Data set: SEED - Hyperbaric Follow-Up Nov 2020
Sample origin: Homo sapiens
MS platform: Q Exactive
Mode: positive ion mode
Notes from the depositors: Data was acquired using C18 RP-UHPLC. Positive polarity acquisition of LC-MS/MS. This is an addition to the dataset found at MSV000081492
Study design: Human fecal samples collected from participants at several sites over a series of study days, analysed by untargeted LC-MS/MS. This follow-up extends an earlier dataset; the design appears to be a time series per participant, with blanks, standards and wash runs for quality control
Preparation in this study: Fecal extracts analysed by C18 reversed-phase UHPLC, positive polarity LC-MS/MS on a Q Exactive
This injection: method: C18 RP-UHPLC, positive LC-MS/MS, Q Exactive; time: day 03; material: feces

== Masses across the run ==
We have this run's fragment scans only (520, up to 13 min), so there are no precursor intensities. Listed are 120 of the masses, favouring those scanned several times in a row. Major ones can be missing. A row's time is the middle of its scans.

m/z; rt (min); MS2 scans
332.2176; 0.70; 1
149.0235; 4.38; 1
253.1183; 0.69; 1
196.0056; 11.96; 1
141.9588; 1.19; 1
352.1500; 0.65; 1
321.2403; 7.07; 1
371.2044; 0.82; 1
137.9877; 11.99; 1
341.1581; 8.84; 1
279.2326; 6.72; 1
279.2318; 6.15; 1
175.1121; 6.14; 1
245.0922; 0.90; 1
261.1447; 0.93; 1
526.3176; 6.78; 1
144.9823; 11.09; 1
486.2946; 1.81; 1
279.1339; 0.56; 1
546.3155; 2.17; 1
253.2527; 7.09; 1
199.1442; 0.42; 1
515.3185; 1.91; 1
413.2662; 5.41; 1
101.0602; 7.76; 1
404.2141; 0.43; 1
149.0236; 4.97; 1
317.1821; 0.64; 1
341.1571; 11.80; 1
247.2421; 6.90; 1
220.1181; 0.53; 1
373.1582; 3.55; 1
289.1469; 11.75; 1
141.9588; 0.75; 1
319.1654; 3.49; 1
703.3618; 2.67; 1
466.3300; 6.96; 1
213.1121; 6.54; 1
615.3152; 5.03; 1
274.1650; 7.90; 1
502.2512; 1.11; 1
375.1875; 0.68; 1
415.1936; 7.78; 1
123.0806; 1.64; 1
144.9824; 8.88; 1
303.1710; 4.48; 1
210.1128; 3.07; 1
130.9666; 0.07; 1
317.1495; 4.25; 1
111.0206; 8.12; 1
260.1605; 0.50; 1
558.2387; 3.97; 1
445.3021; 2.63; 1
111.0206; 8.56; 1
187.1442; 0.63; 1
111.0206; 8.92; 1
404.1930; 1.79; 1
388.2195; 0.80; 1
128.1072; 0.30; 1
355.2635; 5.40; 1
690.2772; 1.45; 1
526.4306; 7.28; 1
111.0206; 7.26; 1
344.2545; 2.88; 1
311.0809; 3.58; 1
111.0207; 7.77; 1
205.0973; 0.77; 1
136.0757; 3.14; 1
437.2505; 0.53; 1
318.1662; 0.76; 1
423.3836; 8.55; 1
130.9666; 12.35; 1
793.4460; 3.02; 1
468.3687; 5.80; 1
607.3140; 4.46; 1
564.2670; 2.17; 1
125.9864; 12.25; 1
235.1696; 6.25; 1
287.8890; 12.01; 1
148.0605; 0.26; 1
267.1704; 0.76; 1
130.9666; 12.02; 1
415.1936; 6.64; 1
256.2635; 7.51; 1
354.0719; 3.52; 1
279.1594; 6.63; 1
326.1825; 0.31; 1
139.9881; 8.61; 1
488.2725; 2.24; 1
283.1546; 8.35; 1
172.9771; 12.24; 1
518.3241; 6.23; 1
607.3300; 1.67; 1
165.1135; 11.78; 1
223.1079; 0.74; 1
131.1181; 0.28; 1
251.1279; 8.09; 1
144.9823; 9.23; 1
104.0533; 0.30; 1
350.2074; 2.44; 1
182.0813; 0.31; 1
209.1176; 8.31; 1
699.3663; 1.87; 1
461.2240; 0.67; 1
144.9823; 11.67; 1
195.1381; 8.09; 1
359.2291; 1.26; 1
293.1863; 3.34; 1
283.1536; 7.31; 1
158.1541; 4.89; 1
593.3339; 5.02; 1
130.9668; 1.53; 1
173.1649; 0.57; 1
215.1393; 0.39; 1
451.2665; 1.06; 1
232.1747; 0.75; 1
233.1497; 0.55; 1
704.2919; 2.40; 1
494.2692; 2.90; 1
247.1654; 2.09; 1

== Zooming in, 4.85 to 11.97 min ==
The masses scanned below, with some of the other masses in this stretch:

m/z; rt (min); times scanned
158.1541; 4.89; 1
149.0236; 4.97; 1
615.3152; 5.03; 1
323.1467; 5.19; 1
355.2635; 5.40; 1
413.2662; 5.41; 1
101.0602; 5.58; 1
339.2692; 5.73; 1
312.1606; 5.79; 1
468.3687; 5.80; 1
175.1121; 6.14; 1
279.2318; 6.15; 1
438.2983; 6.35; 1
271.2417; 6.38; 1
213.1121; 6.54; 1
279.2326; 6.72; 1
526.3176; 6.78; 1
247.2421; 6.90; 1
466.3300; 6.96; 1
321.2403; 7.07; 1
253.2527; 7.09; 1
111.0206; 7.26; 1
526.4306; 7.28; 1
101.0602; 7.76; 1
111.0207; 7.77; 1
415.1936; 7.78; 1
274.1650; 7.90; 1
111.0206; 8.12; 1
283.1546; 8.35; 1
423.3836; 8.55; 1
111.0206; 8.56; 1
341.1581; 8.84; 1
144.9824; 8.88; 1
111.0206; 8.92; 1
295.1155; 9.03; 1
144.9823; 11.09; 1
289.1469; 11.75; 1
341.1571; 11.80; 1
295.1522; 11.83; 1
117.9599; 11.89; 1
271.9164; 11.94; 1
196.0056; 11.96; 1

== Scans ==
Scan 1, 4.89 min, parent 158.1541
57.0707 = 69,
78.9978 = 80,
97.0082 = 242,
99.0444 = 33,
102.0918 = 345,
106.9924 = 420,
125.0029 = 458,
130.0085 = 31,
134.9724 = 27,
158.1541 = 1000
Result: Likely formula C9H19NO ([M+H]+, ion C9H20NO+).

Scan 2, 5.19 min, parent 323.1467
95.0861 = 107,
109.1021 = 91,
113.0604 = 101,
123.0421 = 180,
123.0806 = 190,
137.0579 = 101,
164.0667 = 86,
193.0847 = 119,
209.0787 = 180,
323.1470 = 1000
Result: Best ion formula, uncertain: C15H24NaO6+.

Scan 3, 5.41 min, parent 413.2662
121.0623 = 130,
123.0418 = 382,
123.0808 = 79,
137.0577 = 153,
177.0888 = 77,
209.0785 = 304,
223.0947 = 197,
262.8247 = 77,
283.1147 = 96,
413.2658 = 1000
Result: Best ion formula, uncertain: C24H38NaO4+.

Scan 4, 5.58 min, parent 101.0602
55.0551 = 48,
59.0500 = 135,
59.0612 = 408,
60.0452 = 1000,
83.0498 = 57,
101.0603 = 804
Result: Losses from the precursor: C2H2O to 59.0500. Fragments with one fitting formula: 83.0498 C5H7O+.

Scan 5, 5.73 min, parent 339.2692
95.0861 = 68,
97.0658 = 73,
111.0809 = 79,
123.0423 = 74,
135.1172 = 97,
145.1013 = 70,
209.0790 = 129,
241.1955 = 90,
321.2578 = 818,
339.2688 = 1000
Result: Best ion formula, uncertain: C24H35O+. This scan alone may not settle the call.
Ranked candidates for C24H34O [M+H]+: CC12CCC3C(CCC4CC(=C5C=CC=C5)CCC43C)C1CCC2O, p=0.12; C=CCC12CCC(C=C)CC1=CCC1C3CCCC(=O)C3(C)CCC12, p=0.08; C=C1CC2(CC)C(CCC23OCCC3=C)C2CCC3=CCCCC3C12, p=0.03; something else, p=0.77

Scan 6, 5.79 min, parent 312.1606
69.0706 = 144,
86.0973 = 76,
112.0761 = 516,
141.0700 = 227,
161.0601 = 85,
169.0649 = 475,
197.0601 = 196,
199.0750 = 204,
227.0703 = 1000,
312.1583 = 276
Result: [M+H]+ of C19H21NO3, probably Piperettine, O=C(C=CC=CC=Cc1ccc2c(c1)OCO2)N1CCCCC1.
Ranked candidates for C19H21NO3 [M+H]+: Piperettine, O=C(C=CC=CC=Cc1ccc2c(c1)OCO2)N1CCCCC1, p=0.72; something else, p=0.28

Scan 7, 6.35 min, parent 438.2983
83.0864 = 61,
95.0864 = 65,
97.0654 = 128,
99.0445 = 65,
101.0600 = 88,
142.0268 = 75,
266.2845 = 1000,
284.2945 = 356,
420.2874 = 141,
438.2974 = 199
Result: Fragments: 420.2874 C21H43NO5P+, 266.2845 C18H36N+, 97.0654 C6H9O+. Likely the lipid LPE O-16:1 (C21H44NO6P, [M+H]+).

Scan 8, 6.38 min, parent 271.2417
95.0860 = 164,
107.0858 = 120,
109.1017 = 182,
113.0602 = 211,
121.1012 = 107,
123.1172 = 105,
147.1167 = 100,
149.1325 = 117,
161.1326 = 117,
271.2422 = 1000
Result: Assigned ions: 109.1017 C8H13+, 107.0858 C8H11+, 95.0860 C7H11+. Ion formula C20H31+; adduct and structure open.

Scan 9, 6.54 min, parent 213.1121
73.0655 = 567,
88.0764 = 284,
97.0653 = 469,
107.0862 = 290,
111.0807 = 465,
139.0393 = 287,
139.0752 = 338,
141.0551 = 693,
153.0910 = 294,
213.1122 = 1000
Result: Best ion formula, uncertain: C11H17O4+.

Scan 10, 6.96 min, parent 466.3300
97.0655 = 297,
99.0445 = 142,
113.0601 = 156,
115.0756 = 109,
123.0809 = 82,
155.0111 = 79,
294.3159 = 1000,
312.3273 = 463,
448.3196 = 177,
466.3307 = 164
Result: Likely the lipid LPE O-18:1 (C23H48NO6P, [M+H]+).

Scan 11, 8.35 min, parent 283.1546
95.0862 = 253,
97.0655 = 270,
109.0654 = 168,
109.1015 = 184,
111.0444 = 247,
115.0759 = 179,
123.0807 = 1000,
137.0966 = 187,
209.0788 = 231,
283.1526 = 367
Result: Likely formula C15H22O5 ([M+H]+, ion C15H23O5+).
Ranked candidates for C15H22O5 [M+H]+: artemisinin, CC1CCC2C(C)C(=O)OC3OC4(C)CCC1C32OO4, p=0.34; CC(C=CC1(O)C2(C)COC1(C)CC(O)C2)=CC(=O)O, p=0.09; CC1CCC23OOC(C)(O2)C2OC3(C1)C(C)C(=O)C2C, p=0.05; something else, p=0.52

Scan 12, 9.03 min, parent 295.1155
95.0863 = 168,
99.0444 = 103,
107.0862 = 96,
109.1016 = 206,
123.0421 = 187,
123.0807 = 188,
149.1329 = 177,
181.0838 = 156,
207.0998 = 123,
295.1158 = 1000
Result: Best ion formula, uncertain: C13H20NaO6+.

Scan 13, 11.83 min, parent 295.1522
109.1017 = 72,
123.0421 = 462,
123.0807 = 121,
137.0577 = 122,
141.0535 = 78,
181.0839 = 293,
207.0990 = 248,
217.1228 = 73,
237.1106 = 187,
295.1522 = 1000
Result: Fragment formulas: 181.0839 C8H14NaO3+, 123.0421 C5H8NaO2+. Best ion formula, uncertain: C14H24NaO5+.

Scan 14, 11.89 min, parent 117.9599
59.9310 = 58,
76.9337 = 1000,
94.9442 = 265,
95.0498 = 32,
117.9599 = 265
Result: Likely inorganic or metal-containing ion.

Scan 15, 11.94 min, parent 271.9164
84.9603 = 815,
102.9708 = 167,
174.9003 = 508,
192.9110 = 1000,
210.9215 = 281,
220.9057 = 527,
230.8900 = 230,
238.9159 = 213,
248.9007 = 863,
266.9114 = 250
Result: Likely inorganic or metal-containing ion.

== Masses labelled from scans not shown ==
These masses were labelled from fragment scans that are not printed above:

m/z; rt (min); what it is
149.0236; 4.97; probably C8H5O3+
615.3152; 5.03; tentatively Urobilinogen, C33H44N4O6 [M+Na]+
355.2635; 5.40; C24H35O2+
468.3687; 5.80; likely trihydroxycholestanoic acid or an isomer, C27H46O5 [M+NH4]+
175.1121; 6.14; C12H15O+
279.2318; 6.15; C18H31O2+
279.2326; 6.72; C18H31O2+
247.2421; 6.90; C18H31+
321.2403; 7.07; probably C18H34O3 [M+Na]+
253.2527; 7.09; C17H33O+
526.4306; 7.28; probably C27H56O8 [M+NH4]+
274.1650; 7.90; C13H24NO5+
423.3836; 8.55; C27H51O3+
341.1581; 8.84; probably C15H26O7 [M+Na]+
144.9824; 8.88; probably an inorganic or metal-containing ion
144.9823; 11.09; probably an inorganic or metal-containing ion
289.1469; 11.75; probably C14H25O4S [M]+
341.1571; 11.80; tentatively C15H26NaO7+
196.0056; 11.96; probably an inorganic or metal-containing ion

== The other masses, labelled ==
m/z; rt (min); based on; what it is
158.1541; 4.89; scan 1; probably C9H19NO [M+H]+
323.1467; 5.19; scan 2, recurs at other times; tentatively C15H24NaO6+ (perhaps background, or a peak's tail)
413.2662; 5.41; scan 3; tentatively C24H38NaO4+
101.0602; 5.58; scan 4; no label
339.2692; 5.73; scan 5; tentatively C24H35O+
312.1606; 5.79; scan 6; likely Piperettine, C19H21NO3 [M+H]+
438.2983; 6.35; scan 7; likely LPE O-16:1, C21H44NO6P [M+H]+
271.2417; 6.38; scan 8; C20H31+
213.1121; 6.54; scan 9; tentatively C11H17O4+
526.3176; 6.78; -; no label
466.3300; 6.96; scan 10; likely LPE O-18:1, C23H48NO6P [M+H]+
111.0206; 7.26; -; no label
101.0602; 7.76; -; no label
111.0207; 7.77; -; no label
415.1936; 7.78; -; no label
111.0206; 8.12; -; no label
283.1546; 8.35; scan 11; probably C15H22O5 [M+H]+
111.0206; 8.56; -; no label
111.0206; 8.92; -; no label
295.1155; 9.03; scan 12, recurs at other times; tentatively C13H20NaO6+ (perhaps background, or a peak's tail)
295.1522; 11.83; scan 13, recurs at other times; tentatively C14H24NaO5+ (perhaps background, or a peak's tail)
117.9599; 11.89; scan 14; probably an inorganic or metal-containing ion
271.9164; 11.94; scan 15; probably an inorganic or metal-containing ion